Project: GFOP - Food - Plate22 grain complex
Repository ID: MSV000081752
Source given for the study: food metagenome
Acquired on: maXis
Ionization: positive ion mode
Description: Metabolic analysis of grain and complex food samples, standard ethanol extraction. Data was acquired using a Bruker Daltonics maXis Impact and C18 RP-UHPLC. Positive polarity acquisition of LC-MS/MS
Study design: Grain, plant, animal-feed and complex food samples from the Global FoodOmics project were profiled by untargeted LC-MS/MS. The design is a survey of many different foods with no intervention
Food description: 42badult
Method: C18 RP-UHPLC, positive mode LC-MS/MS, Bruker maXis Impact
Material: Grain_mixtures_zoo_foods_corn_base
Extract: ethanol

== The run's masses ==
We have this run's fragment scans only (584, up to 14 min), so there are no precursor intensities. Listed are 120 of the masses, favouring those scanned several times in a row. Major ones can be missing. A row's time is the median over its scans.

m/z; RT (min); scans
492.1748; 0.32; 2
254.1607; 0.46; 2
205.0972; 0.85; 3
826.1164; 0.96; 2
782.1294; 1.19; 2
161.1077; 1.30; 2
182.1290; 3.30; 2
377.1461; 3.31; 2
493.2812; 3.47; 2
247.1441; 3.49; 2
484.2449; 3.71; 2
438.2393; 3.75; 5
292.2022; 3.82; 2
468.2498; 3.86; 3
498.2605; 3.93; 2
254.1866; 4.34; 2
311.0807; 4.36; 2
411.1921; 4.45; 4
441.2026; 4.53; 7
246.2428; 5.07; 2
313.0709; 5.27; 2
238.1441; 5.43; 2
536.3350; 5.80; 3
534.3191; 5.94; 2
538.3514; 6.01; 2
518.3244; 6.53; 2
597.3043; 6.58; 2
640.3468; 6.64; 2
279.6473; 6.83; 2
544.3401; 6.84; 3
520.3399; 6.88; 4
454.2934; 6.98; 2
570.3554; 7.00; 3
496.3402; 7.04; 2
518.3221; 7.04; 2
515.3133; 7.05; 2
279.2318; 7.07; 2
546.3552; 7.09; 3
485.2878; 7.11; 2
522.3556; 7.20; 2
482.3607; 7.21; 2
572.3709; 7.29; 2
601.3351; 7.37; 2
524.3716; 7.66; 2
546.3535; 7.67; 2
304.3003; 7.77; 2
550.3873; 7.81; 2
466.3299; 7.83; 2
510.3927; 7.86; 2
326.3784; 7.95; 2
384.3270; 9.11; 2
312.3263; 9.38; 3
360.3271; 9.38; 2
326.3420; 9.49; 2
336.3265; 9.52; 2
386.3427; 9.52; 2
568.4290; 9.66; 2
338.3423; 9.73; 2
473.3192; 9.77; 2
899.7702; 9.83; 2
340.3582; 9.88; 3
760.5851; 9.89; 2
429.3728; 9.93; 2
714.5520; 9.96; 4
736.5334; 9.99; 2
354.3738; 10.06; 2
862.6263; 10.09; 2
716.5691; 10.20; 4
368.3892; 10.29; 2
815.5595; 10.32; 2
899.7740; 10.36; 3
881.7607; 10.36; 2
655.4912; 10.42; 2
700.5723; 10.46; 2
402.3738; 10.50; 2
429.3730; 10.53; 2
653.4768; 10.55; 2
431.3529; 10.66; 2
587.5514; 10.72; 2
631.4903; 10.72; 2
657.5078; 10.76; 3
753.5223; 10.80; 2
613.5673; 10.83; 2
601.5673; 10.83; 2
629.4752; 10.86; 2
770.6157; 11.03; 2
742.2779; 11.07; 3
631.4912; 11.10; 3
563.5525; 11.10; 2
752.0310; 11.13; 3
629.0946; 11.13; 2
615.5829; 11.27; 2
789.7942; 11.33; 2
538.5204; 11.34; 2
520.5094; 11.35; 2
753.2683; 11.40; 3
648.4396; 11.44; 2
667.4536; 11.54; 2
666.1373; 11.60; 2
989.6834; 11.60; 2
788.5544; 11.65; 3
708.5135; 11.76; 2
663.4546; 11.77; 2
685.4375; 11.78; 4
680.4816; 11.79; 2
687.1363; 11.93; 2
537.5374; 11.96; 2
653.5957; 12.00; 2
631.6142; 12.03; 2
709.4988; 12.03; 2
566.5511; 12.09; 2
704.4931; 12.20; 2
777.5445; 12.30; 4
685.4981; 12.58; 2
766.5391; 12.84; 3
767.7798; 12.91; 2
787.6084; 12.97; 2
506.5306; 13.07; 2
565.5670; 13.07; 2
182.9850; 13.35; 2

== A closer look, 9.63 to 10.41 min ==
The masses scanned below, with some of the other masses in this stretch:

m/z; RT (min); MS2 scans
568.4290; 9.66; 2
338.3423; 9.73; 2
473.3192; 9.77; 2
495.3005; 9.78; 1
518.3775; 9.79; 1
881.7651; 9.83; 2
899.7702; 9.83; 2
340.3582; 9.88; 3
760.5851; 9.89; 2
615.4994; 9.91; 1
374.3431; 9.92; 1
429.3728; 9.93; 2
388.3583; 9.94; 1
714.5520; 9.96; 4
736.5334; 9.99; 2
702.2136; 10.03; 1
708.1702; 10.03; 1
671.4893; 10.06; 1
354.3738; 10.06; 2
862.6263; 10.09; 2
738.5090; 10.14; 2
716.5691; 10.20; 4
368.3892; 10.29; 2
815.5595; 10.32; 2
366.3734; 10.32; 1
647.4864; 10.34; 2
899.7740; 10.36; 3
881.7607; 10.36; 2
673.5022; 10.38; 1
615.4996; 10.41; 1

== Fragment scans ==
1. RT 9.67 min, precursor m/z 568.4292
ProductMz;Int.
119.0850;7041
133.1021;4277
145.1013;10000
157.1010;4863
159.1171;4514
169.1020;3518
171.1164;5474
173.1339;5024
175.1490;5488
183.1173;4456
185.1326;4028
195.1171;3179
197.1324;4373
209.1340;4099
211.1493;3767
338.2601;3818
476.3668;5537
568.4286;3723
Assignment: Small ions: 169.1020 C13H13+, 159.1171 C12H15+, 157.1010 C12H13+, 145.1013 C11H13+, 133.1021 C10H13+. No formula scored well. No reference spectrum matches.

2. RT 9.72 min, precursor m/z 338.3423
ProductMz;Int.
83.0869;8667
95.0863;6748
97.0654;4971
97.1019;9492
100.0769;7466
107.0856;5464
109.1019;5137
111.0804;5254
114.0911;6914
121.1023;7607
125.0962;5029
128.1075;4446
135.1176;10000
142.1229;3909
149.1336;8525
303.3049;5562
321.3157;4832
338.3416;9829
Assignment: Ion C22H44NO+, likely [M+H]+ of C22H43NO; structure open. Confidence 0.96.
Peaks: 95.0863 C7H11+; 97.0654 C6H9O+; 97.1019 C7H13+; 107.0856 C8H11+; 109.1019 C8H13+; 111.0804 C7H11O+; 114.0911 C6H12NO+; 121.1023 C9H13+; 125.0962 C8H13O+; 128.1075 C7H14NO+; 135.1176 C10H15+; 142.1229 C8H16NO+; 149.1336 C11H17+; 303.3049 C22H39+ loss of H2O + NH3; 321.3157 C22H41O+ loss of NH3; 338.3416 precursor

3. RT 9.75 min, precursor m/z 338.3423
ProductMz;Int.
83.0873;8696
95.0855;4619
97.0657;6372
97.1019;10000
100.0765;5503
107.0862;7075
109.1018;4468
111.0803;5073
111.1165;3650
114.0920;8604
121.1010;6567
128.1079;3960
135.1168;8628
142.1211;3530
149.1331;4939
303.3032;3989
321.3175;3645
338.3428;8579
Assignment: Ion C22H44NO+, likely [M+H]+ of C22H43NO; structure open. Confidence 0.96.
Peaks: 95.0855 C7H11+; 97.0657 C6H9O+; 97.1019 C7H13+; 100.0765 C5H10NO+; 107.0862 C8H11+; 109.1018 C8H13+; 111.0803 C7H11O+; 111.1165 C8H15+; 114.0920 C6H12NO+; 121.1010 C9H13+; 128.1079 C7H14NO+; 135.1168 C10H15+; 149.1331 C11H17+; 338.3428 precursor

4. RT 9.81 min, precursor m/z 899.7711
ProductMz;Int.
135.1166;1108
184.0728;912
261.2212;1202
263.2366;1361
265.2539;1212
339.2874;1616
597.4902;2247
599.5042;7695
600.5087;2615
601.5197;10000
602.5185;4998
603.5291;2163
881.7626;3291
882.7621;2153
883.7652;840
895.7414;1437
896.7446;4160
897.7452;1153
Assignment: Best ion formula, uncertain: C57H103O7+.
Peaks: 135.1166 C10H15+; 261.2212 C18H29O+; 263.2366 C18H31O+; 265.2539 C18H33O+; 597.4902 C39H65O4+; 599.5042 C39H67O4+; 601.5197 C39H69O4+; 881.7626 C57H101O6+ loss of H2O

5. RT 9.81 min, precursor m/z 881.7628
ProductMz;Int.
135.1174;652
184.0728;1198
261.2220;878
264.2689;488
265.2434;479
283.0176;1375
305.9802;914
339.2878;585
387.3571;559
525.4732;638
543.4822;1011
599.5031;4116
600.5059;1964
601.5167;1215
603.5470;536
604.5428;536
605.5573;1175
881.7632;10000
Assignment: Best ion formula, uncertain: C57H101O6+. Another ion of the same compound would help confirm this.

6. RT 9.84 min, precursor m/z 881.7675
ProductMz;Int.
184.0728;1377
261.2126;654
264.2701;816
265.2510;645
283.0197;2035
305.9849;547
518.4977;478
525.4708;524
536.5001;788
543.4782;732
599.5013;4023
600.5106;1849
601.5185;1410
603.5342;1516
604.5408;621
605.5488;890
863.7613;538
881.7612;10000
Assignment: No formula scored well. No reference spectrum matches.

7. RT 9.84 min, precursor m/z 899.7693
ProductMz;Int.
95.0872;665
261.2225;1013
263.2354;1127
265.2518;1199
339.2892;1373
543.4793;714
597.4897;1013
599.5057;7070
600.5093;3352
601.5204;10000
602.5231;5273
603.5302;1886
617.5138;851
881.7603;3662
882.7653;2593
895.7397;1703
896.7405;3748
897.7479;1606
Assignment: Best ion formula, uncertain: C57H103O7+.
Peaks: 261.2225 C18H29O+; 339.2892 C21H39O3+; 543.4793 C36H63O3+; 597.4897 C39H65O4+; 599.5057 C39H67O4+; 601.5204 C39H69O4+; 617.5138 C39H69O5+; 881.7603 C57H101O6+ loss of H2O

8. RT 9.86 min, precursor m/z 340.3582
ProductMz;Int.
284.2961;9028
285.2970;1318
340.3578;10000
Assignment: Ion C22H46NO+, likely [M+H]+ of C22H45NO; structure open. Confidence 0.96. Class: Fatty Acyls.
Candidates for C22H45NO [M+H]+, with the chance of each: 0.23 N-butyloctadecanamide, CCCCCCCCCCCCCCCCCC(=O)NCCCC; 0.77 none of these
Peaks: 284.2961 C18H38NO+ loss of C4H8; 340.3578 precursor

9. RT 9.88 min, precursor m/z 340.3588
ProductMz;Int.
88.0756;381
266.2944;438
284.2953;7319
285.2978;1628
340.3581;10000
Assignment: [M+H]+ of C22H45NO; a weak lead is N-butyloctadecanamide, CCCCCCCCCCCCCCCCCC(=O)NCCCC or something close to it. Confidence 0.51.
Candidates for C22H45NO [M+H]+, with the chance of each: 0.13 N-butyloctadecanamide, CCCCCCCCCCCCCCCCCC(=O)NCCCC; 0.87 none of these
Peaks: 88.0756 C4H10NO+; 284.2953 C18H38NO+ loss of C4H8; 340.3581 precursor

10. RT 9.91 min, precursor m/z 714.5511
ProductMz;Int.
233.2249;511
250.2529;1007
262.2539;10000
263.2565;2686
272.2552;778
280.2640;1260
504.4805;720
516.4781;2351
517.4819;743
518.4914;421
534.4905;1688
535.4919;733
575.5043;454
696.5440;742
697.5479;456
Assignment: Tentatively the lipid HexCer 34:2;O3 (C40H75NO9, [M+H]+). Confidence 0.53.
Peaks: 250.2529 C17H32N+; 262.2539 C18H32N+; 280.2640 C18H34NO+; 516.4781 C34H62NO2+; 534.4905 C34H64NO3+; 575.5043 C37H67O4+; 696.5440 C40H74NO8+ loss of H2O

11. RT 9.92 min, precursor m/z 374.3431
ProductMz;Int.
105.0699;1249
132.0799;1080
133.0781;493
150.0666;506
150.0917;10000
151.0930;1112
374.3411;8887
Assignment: Best ion formula, uncertain: C25H44NO+. Confidence 0.53.
Peaks: 105.0699 C8H9+; 150.0917 C9H12NO+; 374.3411 precursor

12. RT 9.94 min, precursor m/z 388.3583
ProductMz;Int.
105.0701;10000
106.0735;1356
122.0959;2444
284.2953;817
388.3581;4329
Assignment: [M+H]+ of C26H45NO; a weak lead is N-(2-phenylethyl)octadecanamide, CCCCCCCCCCCCCCCCCC(=O)NCCc1ccccc1 or something close to it. The candidate was generated in silico. Confidence 0.67.
Peaks: 105.0701 C8H9+; 122.0959 C8H12N+; 284.2953 C18H38NO+; 388.3581 precursor

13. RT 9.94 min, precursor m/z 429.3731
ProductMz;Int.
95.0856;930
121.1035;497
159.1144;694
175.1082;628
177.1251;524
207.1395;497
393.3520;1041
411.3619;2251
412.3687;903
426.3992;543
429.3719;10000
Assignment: Ion formula C29H49O2+; adduct and structure open.

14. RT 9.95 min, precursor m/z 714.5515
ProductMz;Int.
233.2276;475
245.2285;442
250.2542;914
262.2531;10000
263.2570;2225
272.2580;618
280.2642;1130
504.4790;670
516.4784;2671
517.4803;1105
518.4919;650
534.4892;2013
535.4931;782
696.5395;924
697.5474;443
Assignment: Tentatively the lipid HexCer 34:2;O3 (C40H75NO9, [M+H]+). Confidence 0.53.
Peaks: 233.2276 C17H29+; 250.2542 C17H32N+; 262.2531 C18H32N+; 272.2580 C16H34NO2+; 280.2642 C18H34NO+; 504.4790 C33H62NO2+; 516.4784 C34H62NO2+; 534.4892 C34H64NO3+

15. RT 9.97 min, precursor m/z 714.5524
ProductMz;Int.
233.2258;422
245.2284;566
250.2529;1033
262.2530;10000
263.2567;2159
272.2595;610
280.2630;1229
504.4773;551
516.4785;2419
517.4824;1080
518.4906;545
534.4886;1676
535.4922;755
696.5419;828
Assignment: Tentatively the lipid HexCer 34:2;O3 (C40H75NO9, [M+H]+). Confidence 0.53.
Peaks: 250.2529 C17H32N+; 262.2530 C18H32N+; 272.2595 C16H34NO2+; 280.2630 C18H34NO+; 504.4773 C33H62NO2+; 516.4785 C34H62NO2+; 534.4886 C34H64NO3+; 696.5419 C40H74NO8+ loss of H2O

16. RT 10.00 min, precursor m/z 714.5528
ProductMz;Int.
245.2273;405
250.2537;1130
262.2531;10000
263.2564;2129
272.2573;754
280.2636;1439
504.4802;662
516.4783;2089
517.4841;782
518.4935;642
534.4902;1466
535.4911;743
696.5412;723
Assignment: Tentatively the lipid HexCer 34:2;O3 (C40H75NO9, [M+H]+). Confidence 0.53.
Peaks: 245.2273 C18H29+; 250.2537 C17H32N+; 262.2531 C18H32N+; 280.2636 C18H34NO+; 504.4802 C33H62NO2+; 516.4783 C34H62NO2+; 518.4935 C34H64NO2+; 534.4902 C34H64NO3+; 696.5412 C40H74NO8+ loss of H2O

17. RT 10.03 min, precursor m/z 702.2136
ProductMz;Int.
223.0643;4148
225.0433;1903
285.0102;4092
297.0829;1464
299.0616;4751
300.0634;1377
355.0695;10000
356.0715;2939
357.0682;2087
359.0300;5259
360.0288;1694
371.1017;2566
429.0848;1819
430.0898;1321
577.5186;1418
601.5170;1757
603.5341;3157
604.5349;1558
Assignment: Likely siloxane background ion. Confidence 0.95.

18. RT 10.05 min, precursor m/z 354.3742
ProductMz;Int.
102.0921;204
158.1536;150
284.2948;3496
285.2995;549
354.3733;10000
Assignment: Ion C23H48NO+, likely [M+H]+ of C23H47NO; structure open. Confidence 1.00.
Peaks: 102.0921 C5H12NO+; 158.1536 C9H20NO+; 284.2948 C18H38NO+ loss of C5H10; 354.3733 precursor

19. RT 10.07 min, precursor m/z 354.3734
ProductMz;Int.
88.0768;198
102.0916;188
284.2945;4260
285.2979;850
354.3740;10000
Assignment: Ion C23H48NO+, likely [M+H]+ of C23H47NO; structure open. Confidence 1.00. Class: Fatty Acyls.
Peaks: 88.0768 C4H10NO+; 102.0916 C5H12NO+; 284.2945 C18H38NO+ loss of C5H10; 354.3740 precursor

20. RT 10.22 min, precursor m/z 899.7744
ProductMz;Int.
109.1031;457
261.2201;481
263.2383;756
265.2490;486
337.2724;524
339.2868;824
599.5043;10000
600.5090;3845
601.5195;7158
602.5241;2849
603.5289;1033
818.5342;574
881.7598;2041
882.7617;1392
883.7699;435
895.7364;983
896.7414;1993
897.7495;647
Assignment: Best ion formula, uncertain: C57H103O7+.
Peaks: 263.2383 C18H31O+; 599.5043 C39H67O4+; 601.5195 C39H69O4+; 881.7598 C57H101O6+ loss of H2O

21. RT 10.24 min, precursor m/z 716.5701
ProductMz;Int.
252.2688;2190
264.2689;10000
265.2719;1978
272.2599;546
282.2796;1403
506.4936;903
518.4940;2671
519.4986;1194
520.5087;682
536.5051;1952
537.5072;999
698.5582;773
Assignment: Ion C40H78NO9+, likely [M+H]+ of C40H77NO9; structure open. Confidence 1.00.
Peaks: 252.2688 C17H34N+; 264.2689 C18H34N+; 272.2599 C16H34NO2+; 282.2796 C18H36NO+; 506.4936 C33H64NO2+; 518.4940 C34H64NO2+; 520.5087 C34H66NO2+; 536.5051 C34H66NO3+; 698.5582 C40H76NO8+ loss of H2O

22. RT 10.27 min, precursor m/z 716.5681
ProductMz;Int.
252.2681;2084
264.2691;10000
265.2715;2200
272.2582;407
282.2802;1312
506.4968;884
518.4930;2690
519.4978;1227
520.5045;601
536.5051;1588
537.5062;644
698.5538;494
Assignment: Likely the lipid HexCer 34:1;O3 (C40H77NO9, [M+H]+). Confidence 0.71.
Peaks: 252.2681 C17H34N+; 264.2691 C18H34N+; 272.2582 C16H34NO2+; 282.2802 C18H36NO+; 518.4930 C34H64NO2+; 536.5051 C34H66NO3+

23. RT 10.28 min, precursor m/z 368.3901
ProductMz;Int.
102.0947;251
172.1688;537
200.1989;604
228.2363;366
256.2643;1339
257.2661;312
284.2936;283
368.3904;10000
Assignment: Ion formula C24H50NO+; adduct and structure open. This scan alone may not settle the call.

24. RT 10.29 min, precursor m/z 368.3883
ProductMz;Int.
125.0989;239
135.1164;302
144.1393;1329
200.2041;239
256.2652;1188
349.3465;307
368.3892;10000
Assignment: Ion C24H50NO+, likely [M+H]+ of C24H49NO; structure open.

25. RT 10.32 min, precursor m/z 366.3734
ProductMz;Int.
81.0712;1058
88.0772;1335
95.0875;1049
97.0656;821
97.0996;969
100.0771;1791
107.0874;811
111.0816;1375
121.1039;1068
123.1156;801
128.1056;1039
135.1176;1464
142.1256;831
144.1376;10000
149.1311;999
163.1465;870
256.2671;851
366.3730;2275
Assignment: Ion C24H48NO+, likely [M+H]+ of C24H47NO; structure open. This scan alone may not settle the call. Confidence 0.70.
Peaks: 97.0656 C6H9O+; 111.0816 C7H11O+; 135.1176 C10H15+; 144.1376 C8H18NO+; 366.3730 precursor

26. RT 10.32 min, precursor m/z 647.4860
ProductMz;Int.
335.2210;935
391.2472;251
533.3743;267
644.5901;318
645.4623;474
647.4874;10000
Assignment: Best ion formula, uncertain: C37H68NaO7+. Confidence 0.84.
Peaks: 335.2210 C18H32NaO4+; 391.2472 C21H36NaO5+; 647.4874 precursor

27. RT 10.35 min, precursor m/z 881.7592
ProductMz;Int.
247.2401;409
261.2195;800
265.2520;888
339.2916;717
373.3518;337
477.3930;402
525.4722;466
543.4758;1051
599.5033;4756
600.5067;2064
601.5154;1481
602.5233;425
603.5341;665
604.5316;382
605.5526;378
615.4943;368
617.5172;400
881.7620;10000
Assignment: Ion C57H101O6+, likely [M+H]+ of C57H100O6; structure open.

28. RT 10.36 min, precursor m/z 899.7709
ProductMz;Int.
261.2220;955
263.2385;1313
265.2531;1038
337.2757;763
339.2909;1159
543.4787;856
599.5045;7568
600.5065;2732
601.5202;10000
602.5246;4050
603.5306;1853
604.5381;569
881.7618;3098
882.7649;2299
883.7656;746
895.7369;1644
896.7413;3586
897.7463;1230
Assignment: Best ion formula, uncertain: C57H103O7+.
Peaks: 261.2220 C18H29O+; 265.2531 C18H33O+; 337.2757 C21H37O3+; 339.2909 C21H39O3+; 543.4787 C36H63O3+; 599.5045 C39H67O4+; 601.5202 C39H69O4+; 881.7618 C57H101O6+ loss of H2O

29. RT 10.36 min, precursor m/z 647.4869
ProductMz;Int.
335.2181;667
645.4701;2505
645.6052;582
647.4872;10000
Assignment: Best ion formula, uncertain: C37H68NaO7+.

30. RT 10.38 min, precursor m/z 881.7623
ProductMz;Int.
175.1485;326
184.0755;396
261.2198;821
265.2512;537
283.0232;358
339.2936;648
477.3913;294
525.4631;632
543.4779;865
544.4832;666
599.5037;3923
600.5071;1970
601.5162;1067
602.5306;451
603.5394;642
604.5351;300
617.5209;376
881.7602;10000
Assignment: Best ion formula, uncertain: C57H101O6+.

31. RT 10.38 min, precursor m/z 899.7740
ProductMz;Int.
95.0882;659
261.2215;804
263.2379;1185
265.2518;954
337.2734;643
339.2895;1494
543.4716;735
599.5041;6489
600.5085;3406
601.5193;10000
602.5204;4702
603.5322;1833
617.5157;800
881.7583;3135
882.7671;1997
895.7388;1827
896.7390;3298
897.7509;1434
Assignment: Best ion formula, uncertain: C57H103O7+.
Peaks: 261.2215 C18H29O+; 263.2379 C18H31O+; 337.2734 C21H37O3+; 339.2895 C21H39O3+; 599.5041 C39H67O4+; 601.5193 C39H69O4+; 617.5157 C39H69O5+; 881.7583 C57H101O6+ loss of H2O; 882.7671 C57H102O6+•

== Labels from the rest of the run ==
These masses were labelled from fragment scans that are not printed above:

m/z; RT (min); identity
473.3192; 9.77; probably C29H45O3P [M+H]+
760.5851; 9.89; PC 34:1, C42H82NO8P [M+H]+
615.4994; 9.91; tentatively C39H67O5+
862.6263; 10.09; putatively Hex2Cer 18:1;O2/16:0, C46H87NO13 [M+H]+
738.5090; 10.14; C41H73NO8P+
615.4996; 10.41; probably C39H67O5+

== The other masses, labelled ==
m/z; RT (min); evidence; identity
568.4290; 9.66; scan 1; unknown
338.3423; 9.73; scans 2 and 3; probably C22H43NO [M+H]+
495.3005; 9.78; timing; probably [M+Na]+ of the molecule that gives 473.3192 (C29H45O3P)
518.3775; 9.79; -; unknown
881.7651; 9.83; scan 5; tentatively C57H101O6+
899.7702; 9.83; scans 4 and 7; tentatively C57H103O7+
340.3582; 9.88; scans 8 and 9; tentatively N-butyloctadecanamide or an isomer, C22H45NO [M+H]+
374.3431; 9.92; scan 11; tentatively C25H44NO+
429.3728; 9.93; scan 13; probably C29H49O2+
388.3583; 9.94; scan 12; tentatively N-(2-phenylethyl)octadecanamide or an isomer, C26H45NO [M+H]+
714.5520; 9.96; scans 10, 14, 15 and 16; tentatively HexCer 34:2;O3, C40H75NO9 [M+H]+
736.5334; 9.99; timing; probably [M+Na]+ of the molecule that gives 714.5520 (tentatively HexCer 34:2;O3)
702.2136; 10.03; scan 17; probably a siloxane background ion
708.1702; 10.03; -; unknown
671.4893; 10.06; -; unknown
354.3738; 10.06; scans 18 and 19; probably C23H47NO [M+H]+
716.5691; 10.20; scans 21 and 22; likely HexCer 34:1;O3, C40H77NO9 [M+H]+
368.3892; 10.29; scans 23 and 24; probably C24H49NO [M+H]+
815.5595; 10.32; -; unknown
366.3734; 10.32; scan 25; probably C24H47NO [M+H]+
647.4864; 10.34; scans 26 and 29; tentatively C37H68NaO7+
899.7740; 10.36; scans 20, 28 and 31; tentatively C57H103O7+
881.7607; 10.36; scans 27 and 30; probably C57H100O6 [M+H]+
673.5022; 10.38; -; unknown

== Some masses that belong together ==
- At 9.77 min, 2 masses probably come from one molecule, C29H45O3P: 473.3192 [M+H]+ and 495.3005 [M+Na]+.
- At 9.96 min, 2 masses probably come from one molecule, tentatively HexCer 34:2;O3 (C40H75NO9): 714.5520 [M+H]+ and 736.5334 [M+Na]+.